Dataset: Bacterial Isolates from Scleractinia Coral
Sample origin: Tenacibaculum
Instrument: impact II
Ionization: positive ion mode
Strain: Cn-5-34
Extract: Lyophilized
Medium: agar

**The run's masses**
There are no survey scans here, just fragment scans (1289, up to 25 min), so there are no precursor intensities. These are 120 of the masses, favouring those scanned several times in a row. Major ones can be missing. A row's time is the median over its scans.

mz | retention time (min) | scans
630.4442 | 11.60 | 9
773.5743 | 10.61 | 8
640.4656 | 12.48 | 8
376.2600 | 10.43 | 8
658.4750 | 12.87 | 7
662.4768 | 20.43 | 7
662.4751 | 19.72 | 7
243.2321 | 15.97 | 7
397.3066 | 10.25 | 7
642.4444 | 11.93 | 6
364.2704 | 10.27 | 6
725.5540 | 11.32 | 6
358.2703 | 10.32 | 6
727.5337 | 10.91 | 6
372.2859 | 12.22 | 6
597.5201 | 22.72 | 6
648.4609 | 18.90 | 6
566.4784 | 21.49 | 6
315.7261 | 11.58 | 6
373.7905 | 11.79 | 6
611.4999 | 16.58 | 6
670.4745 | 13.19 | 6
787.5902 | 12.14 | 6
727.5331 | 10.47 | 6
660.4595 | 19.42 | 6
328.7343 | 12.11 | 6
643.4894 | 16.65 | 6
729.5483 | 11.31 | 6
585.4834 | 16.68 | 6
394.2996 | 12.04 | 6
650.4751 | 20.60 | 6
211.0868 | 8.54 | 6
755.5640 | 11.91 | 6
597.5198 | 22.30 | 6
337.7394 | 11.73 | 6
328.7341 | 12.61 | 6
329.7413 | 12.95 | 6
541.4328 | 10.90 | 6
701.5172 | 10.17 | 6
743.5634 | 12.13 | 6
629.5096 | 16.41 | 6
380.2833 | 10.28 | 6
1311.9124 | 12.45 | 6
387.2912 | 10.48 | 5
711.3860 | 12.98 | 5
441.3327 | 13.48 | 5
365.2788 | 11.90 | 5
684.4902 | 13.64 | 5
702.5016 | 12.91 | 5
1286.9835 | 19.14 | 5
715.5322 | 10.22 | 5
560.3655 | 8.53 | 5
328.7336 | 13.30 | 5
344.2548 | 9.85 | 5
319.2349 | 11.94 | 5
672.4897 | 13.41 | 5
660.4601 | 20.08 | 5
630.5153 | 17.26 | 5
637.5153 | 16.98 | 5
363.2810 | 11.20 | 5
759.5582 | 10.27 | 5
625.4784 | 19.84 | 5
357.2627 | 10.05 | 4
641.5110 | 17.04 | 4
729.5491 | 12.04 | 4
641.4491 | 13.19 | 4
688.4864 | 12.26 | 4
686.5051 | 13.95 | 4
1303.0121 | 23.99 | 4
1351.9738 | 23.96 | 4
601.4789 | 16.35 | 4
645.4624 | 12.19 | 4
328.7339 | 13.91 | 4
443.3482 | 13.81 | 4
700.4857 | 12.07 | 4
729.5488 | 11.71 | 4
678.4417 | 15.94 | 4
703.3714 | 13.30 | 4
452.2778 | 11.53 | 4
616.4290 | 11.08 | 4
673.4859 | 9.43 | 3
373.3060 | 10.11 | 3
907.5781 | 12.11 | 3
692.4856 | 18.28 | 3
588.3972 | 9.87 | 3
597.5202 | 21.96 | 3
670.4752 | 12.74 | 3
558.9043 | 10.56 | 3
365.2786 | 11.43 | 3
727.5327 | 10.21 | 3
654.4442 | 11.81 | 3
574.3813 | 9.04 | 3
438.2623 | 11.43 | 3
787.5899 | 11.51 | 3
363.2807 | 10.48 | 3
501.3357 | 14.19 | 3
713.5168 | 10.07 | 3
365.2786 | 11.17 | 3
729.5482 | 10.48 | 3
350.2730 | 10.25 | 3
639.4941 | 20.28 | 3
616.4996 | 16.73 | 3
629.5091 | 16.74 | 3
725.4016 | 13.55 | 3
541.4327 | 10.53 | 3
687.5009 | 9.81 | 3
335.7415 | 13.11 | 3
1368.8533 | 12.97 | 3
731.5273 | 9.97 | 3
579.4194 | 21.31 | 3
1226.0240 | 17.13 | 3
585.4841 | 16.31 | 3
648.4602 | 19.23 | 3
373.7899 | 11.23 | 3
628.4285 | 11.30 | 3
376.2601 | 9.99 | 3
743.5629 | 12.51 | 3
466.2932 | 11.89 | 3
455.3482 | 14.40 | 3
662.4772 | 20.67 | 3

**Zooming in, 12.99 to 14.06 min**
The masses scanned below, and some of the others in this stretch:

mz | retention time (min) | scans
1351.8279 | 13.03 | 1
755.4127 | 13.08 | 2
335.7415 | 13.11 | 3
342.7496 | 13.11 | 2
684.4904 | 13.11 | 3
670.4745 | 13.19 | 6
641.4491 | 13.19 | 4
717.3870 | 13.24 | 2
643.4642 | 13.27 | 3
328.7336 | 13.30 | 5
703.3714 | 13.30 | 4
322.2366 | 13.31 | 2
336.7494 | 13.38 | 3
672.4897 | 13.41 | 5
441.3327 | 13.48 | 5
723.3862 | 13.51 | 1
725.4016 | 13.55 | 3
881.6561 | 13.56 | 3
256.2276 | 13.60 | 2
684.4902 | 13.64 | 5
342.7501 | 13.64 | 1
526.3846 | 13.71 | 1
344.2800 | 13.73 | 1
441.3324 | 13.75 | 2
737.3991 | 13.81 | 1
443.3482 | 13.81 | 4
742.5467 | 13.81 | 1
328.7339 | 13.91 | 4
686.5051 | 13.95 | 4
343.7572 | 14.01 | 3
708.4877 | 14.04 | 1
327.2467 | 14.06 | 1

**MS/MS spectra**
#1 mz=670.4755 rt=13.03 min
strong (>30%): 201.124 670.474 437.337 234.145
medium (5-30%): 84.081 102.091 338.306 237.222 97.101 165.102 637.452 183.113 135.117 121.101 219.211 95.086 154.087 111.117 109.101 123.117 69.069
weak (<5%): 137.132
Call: Ion C34H64N5O8+, likely [M+H]+ of C34H63N5O8; structure open. Class: Fatty Acyls.
Peak assignments: 69.069 C5H9+; 84.081 C5H10N+; 95.086 C7H11+; 97.101 C7H13+; 102.091 C5H12NO+; 109.101 C8H13+; 111.117 C8H15+; 121.101 C9H13+; 123.117 C9H15+; 135.117 C10H15+; 137.132 C10H17+; 154.087 C8H12NO2+; 183.113 C9H15N2O2+; 219.211 C16H27+; 234.145 C9H20N3O4+; 237.222 C16H29O+; 338.306 C21H40NO2+; 437.337 C25H45N2O4+; 670.474 precursor
Candidates for C34H63N5O8 [M+H]+, with the chance of each: CCCCCCCCCCCCCC=CC(=O)N(O)CCCCCNC(=O)CCC(=O)N(O)CCCCCNC(=O)CCC(=O)NO (in silico), p=0.16; CC(C)CCCCCCCCCCC=CC(=O)N(O)CCCCCNC(=O)CCC(=O)N(O)CCCCCNC(=O)CCC(=O)NO (in silico), p=0.03; other, p=0.81

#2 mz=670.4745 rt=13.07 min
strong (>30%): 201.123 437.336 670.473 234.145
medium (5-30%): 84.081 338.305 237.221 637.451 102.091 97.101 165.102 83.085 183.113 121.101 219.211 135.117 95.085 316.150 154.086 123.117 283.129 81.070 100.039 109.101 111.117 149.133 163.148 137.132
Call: Ion C34H64N5O8+, likely [M+H]+ of C34H63N5O8; structure open. Class: Fatty Acyls.
Peak assignments: 81.070 C6H9+; 83.085 C6H11+; 84.081 C5H10N+; 95.085 C7H11+; 97.101 C7H13+; 100.039 C4H6NO2+; 102.091 C5H12NO+; 109.101 C8H13+; 111.117 C8H15+; 121.101 C9H13+; 123.117 C9H15+; 135.117 C10H15+; 137.132 C10H17+; 149.133 C11H17+; 154.086 C8H12NO2+; 163.148 C12H19+; 183.113 C9H15N2O2+; 219.211 C16H27+; 234.145 C9H20N3O4+; 237.221 C16H29O+; 283.129 C13H19N2O5+; 316.150 C13H22N3O6+; 338.305 C21H40NO2+; 437.336 C25H45N2O4+; 670.473 precursor
Candidates for C34H63N5O8 [M+H]+, with the chance of each: CCCCCCCCCCCCCC=CC(=O)N(O)CCCCCNC(=O)CCC(=O)N(O)CCCCCNC(=O)CCC(=O)NO (in silico), p=0.16; CC(C)CCCCCCCCCCC=CC(=O)N(O)CCCCCNC(=O)CCC(=O)N(O)CCCCCNC(=O)CCC(=O)NO (in silico), p=0.03; other, p=0.81

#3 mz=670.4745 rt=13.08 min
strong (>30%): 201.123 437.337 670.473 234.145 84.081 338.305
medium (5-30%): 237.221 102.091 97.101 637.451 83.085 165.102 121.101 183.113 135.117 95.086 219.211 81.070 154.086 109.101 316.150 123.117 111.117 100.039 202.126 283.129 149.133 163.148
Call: Ion C34H64N5O8+, likely [M+H]+ of C34H63N5O8; structure open. Class: Fatty Acyls.
Peak assignments: 81.070 C6H9+; 83.085 C6H11+; 84.081 C5H10N+; 95.086 C7H11+; 97.101 C7H13+; 100.039 C4H6NO2+; 102.091 C5H12NO+; 109.101 C8H13+; 111.117 C8H15+; 121.101 C9H13+; 123.117 C9H15+; 135.117 C10H15+; 149.133 C11H17+; 154.086 C8H12NO2+; 163.148 C12H19+; 183.113 C9H15N2O2+; 219.211 C16H27+; 234.145 C9H20N3O4+; 237.221 C16H29O+; 283.129 C13H19N2O5+; 316.150 C13H22N3O6+; 338.305 C21H40NO2+; 437.337 C25H45N2O4+; 670.473 precursor
Candidates for C34H63N5O8 [M+H]+, with the chance of each: CCCCCCCCCCCCCC=CC(=O)N(O)CCCCCNC(=O)CCC(=O)N(O)CCCCCNC(=O)CCC(=O)NO (in silico), p=0.16; CC(C)CCCCCCCCCCC=CC(=O)N(O)CCCCCNC(=O)CCC(=O)N(O)CCCCCNC(=O)CCC(=O)NO (in silico), p=0.03; other, p=0.81

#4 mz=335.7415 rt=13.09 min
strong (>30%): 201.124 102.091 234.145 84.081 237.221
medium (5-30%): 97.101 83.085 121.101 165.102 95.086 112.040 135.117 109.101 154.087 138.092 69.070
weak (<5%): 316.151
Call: By mass alone: 135.117 C10H15+, 121.101 C9H13+, 112.040 C5H6NO2+, 109.101 C8H13+, 97.101 C7H13+, 95.086 C7H11+, 84.081 C5H10N+, 83.085 C6H11+, 69.070 C5H9+. Commonly read as 84.081 (lysine or pipecolate immonium), though other structures fit.

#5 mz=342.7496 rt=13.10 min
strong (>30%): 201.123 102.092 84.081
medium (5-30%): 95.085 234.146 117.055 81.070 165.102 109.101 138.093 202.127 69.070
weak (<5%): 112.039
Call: By mass alone: 117.055 C5H9O3+, 109.101 C8H13+, 102.092 C5H12NO+, 95.085 C7H11+, 84.081 C5H10N+, 81.070 C6H9+, 69.070 C5H9+. Commonly read as 84.081 (lysine or pipecolate immonium), though other structures fit.

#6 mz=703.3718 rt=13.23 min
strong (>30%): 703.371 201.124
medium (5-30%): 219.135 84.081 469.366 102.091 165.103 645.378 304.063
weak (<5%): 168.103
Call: By mass alone: 168.103 C9H14NO2+, 84.081 C5H10N+. Commonly read as 84.081 (lysine or pipecolate immonium), though other structures fit.

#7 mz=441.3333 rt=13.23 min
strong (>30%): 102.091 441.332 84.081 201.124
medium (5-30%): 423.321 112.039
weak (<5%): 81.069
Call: Formula C24H44N2O5 ([M+H]+), rings plus double bonds: 4. No structure assigned.
Peak assignments: 81.069 C6H9+; 84.081 C5H10N+; 102.091 C5H12NO+; 112.039 C5H6NO2+; 423.321 C24H43N2O4+ loss of H2O; 441.332 precursor

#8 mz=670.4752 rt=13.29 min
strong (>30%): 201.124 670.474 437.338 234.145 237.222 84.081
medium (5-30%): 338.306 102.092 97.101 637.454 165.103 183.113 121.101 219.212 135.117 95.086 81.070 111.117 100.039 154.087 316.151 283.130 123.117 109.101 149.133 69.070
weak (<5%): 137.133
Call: Ion C34H64N5O8+, likely [M+H]+ of C34H63N5O8; structure open. Class: Fatty Acyls.
Peak assignments: 69.070 C5H9+; 81.070 C6H9+; 84.081 C5H10N+; 95.086 C7H11+; 97.101 C7H13+; 100.039 C4H6NO2+; 102.092 C5H12NO+; 109.101 C8H13+; 111.117 C8H15+; 121.101 C9H13+; 123.117 C9H15+; 135.117 C10H15+; 137.133 C10H17+; 149.133 C11H17+; 154.087 C8H12NO2+; 183.113 C9H15N2O2+; 219.212 C16H27+; 234.145 C9H20N3O4+; 237.222 C16H29O+; 283.130 C13H19N2O5+; 316.151 C13H22N3O6+; 338.306 C21H40NO2+; 437.338 C25H45N2O4+; 670.474 precursor
Candidates for C34H63N5O8 [M+H]+, with the chance of each: CCCCCCCCCCCCCC=CC(=O)N(O)CCCCCNC(=O)CCC(=O)N(O)CCCCCNC(=O)CCC(=O)NO (in silico), p=0.16; CC(C)CCCCCCCCCCC=CC(=O)N(O)CCCCCNC(=O)CCC(=O)N(O)CCCCCNC(=O)CCC(=O)NO (in silico), p=0.03; other, p=0.81

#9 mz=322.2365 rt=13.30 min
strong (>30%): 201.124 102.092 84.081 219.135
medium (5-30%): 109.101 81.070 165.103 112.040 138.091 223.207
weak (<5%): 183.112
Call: By mass alone: 112.040 C5H6NO2+, 109.101 C8H13+, 84.081 C5H10N+, 81.070 C6H9+. Commonly read as 84.081 (lysine or pipecolate immonium), though other structures fit.

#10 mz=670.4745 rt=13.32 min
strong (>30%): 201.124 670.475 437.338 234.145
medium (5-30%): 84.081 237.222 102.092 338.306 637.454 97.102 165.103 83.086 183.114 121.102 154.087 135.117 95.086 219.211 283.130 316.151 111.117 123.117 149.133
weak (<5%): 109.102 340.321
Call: Ion C34H64N5O8+, likely [M+H]+ of C34H63N5O8; structure open. Class: Fatty Acyls.
Peak assignments: 83.086 C6H11+; 84.081 C5H10N+; 95.086 C7H11+; 97.102 C7H13+; 102.092 C5H12NO+; 109.102 C8H13+; 111.117 C8H15+; 121.102 C9H13+; 123.117 C9H15+; 135.117 C10H15+; 149.133 C11H17+; 154.087 C8H12NO2+; 183.114 C9H15N2O2+; 219.211 C16H27+; 234.145 C9H20N3O4+; 237.222 C16H29O+; 316.151 C13H22N3O6+; 338.306 C21H40NO2+; 340.321 C21H42NO2+; 437.338 C25H45N2O4+; 670.475 precursor
Candidates for C34H63N5O8 [M+H]+, with the chance of each: CCCCCCCCCCCCCC=CC(=O)N(O)CCCCCNC(=O)CCC(=O)N(O)CCCCCNC(=O)CCC(=O)NO (in silico), p=0.16; CC(C)CCCCCCCCCCC=CC(=O)N(O)CCCCCNC(=O)CCC(=O)N(O)CCCCCNC(=O)CCC(=O)NO (in silico), p=0.03; other, p=0.81

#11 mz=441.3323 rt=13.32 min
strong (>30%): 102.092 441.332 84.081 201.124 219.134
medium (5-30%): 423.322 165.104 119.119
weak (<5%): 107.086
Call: Level 4: C24H44N2O5 | [M+H]+.
Peak assignments: 84.081 C5H10N+; 102.092 C5H12NO+; 107.086 C8H11+; 119.119 C5H15N2O+; 219.134 C9H19N2O4+; 423.322 C24H43N2O4+ loss of H2O; 441.332 precursor

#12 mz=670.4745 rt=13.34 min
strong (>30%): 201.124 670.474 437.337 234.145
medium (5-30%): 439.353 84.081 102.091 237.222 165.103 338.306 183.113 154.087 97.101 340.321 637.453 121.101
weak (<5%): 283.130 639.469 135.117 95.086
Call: Ion C34H64N5O8+, likely [M+H]+ of C34H63N5O8; structure open. Class: Fatty Acyls.
Peak assignments: 84.081 C5H10N+; 95.086 C7H11+; 97.101 C7H13+; 102.091 C5H12NO+; 121.101 C9H13+; 135.117 C10H15+; 154.087 C8H12NO2+; 183.113 C9H15N2O2+; 234.145 C9H20N3O4+; 237.222 C16H29O+; 283.130 C13H19N2O5+; 338.306 C21H40NO2+; 340.321 C21H42NO2+; 437.337 C25H45N2O4+; 439.353 C25H47N2O4+; 670.474 precursor
Candidates for C34H63N5O8 [M+H]+, with the chance of each: CCCCCCCCCCCCCC=CC(=O)N(O)CCCCCNC(=O)CCC(=O)N(O)CCCCCNC(=O)CCC(=O)NO (in silico), p=0.16; CC(C)CCCCCCCCCCC=CC(=O)N(O)CCCCCNC(=O)CCC(=O)N(O)CCCCCNC(=O)CCC(=O)NO (in silico), p=0.03; other, p=0.81

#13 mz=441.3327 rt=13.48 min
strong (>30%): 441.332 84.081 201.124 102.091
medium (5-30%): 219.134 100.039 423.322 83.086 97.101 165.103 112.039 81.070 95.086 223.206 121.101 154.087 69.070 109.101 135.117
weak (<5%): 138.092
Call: Precursor ion composition C24H45N2O5+; no structure assigned.
Peak assignments: 69.070 C5H9+; 81.070 C6H9+; 83.086 C6H11+; 84.081 C5H10N+; 95.086 C7H11+; 97.101 C7H13+; 100.039 C4H6NO2+; 102.091 C5H12NO+; 109.101 C8H13+; 112.039 C5H6NO2+; 121.101 C9H13+; 135.117 C10H15+; 138.092 C8H12NO+; 154.087 C8H12NO2+; 219.134 C9H19N2O4+; 223.206 C15H27O+; 423.322 C24H43N2O4+ loss of H2O; 441.332 precursor

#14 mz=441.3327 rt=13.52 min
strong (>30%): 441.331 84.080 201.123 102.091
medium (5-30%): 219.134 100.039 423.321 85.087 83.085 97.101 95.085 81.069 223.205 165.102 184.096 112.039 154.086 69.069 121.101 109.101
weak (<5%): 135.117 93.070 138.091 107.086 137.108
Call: Level 4: C24H45N2O5+.
Peak assignments: 69.069 C5H9+; 81.069 C6H9+; 83.085 C6H11+; 84.080 C5H10N+; 93.070 C7H9+; 95.085 C7H11+; 97.101 C7H13+; 100.039 C4H6NO2+; 102.091 C5H12NO+; 107.086 C8H11+; 109.101 C8H13+; 112.039 C5H6NO2+; 121.101 C9H13+; 135.117 C10H15+; 137.108 C8H13N2+; 138.091 C8H12NO+; 154.086 C8H12NO2+; 184.096 C9H14NO3+; 219.134 C9H19N2O4+; 223.205 C15H27O+; 423.321 C24H43N2O4+ loss of H2O; 441.331 precursor

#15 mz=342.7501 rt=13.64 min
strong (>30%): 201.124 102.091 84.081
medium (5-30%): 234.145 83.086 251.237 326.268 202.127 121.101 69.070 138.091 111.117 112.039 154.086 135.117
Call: By mass alone: 135.117 C10H15+, 121.101 C9H13+, 112.039 C5H6NO2+, 111.117 C8H15+, 84.081 C5H10N+, 83.086 C6H11+, 69.070 C5H9+. Commonly read as 84.081 (lysine or pipecolate immonium), though other structures fit.

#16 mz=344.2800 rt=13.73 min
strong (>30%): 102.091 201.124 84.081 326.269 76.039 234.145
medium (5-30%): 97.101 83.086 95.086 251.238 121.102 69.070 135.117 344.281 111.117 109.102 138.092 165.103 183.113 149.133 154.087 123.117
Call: Ion formula C19H38NO4+; adduct and structure open. Class: Carboxylic acids and derivatives.
Peak assignments: 69.070 C5H9+; 76.039 C2H6NO2+; 83.086 C6H11+; 84.081 C5H10N+; 95.086 C7H11+; 97.101 C7H13+; 102.091 C5H12NO+; 109.102 C8H13+; 111.117 C8H15+; 121.102 C9H13+; 123.117 C9H15+; 135.117 C10H15+; 138.092 C8H12NO+; 149.133 C11H17+; 154.087 C8H12NO2+; 251.238 C17H31O+ loss of C2H7NO3; 326.269 C19H36NO3+ loss of H2O; 344.281 precursor

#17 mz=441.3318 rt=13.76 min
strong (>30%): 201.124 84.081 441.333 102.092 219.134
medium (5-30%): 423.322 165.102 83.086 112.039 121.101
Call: Level 4: C24H44N2O5 | [M+H]+.
Peak assignments: 83.086 C6H11+; 84.081 C5H10N+; 102.092 C5H12NO+; 112.039 C5H6NO2+; 121.101 C9H13+; 219.134 C9H19N2O4+; 423.322 C24H43N2O4+ loss of H2O; 441.333 precursor

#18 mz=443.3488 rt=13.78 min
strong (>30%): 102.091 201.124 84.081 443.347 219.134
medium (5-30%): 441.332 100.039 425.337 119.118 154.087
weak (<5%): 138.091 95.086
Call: Ion C24H47N2O5+, likely [M+H]+ of C24H46N2O5; structure open.
Peak assignments: 84.081 C5H10N+; 95.086 C7H11+; 100.039 C4H6NO2+; 102.091 C5H12NO+; 119.118 C5H15N2O+; 138.091 C8H12NO+; 154.087 C8H12NO2+; 219.134 C9H19N2O4+; 425.337 C24H45N2O4+ loss of H2O; 443.347 precursor

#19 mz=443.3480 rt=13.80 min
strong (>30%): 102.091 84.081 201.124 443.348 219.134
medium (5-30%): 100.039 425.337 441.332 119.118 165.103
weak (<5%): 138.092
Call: Ion C24H47N2O5+, likely [M+H]+ of C24H46N2O5; structure open.
Peak assignments: 84.081 C5H10N+; 100.039 C4H6NO2+; 102.091 C5H12NO+; 119.118 C5H15N2O+; 138.092 C8H12NO+; 219.134 C9H19N2O4+; 425.337 C24H45N2O4+ loss of H2O; 443.348 precursor

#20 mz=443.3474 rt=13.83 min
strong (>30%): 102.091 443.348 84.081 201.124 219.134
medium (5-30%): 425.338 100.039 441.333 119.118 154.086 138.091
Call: Ion C24H47N2O5+, likely [M+H]+ of C24H46N2O5; structure open.
Peak assignments: 84.081 C5H10N+; 100.039 C4H6NO2+; 102.091 C5H12NO+; 119.118 C5H15N2O+; 138.091 C8H12NO+; 154.086 C8H12NO2+; 219.134 C9H19N2O4+; 425.338 C24H45N2O4+ loss of H2O; 443.348 precursor

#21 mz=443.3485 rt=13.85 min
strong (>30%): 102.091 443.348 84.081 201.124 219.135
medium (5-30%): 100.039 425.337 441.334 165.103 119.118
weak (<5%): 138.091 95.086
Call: Ion C24H47N2O5+, likely [M+H]+ of C24H46N2O5; structure open.
Peak assignments: 84.081 C5H10N+; 95.086 C7H11+; 100.039 C4H6NO2+; 102.091 C5H12NO+; 119.118 C5H15N2O+; 138.091 C8H12NO+; 219.135 C9H19N2O4+; 425.337 C24H45N2O4+ loss of H2O; 443.348 precursor

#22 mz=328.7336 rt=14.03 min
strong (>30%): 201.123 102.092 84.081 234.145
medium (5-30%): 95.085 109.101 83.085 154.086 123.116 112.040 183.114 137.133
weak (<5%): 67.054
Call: By mass alone: 123.116 C9H15+, 112.040 C5H6NO2+, 109.101 C8H13+, 95.085 C7H11+, 84.081 C5H10N+, 83.085 C6H11+. Commonly read as 84.081 (lysine or pipecolate immonium), though other structures fit.

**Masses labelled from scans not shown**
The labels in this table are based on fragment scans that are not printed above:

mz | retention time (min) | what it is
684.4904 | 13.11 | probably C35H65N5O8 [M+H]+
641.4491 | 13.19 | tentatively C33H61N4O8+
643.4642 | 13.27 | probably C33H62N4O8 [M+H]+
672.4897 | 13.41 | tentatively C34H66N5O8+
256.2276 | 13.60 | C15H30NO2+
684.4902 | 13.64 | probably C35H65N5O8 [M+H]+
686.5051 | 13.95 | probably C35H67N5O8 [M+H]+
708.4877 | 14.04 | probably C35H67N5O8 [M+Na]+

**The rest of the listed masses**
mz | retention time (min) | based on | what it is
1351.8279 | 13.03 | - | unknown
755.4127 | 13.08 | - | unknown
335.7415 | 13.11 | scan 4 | unknown
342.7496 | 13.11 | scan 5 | unknown
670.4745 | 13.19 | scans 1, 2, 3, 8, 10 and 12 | probably C34H63N5O8 [M+H]+
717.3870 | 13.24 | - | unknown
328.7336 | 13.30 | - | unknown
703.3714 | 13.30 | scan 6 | unknown
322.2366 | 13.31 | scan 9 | unknown
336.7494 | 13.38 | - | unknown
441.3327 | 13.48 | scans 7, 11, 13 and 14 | probably C24H44N2O5 [M+H]+
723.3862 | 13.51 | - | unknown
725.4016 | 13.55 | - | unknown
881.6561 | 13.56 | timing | probably [2M+H]+ of the molecule that gives 441.3327 (C24H44N2O5)
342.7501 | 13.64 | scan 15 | unknown
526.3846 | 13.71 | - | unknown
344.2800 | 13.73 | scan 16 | C19H38NO4+
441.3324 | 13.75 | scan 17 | probably C24H44N2O5 [M+H]+
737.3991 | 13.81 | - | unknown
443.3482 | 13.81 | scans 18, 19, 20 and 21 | probably C24H46N2O5 [M+H]+
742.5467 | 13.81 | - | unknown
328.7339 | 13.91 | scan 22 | unknown
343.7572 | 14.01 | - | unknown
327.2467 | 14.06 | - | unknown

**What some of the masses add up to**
- At 13.48 min, 2 masses probably come from one molecule, C24H44N2O5: 441.3327 [M+H]+ and 881.6561 [2M+H]+.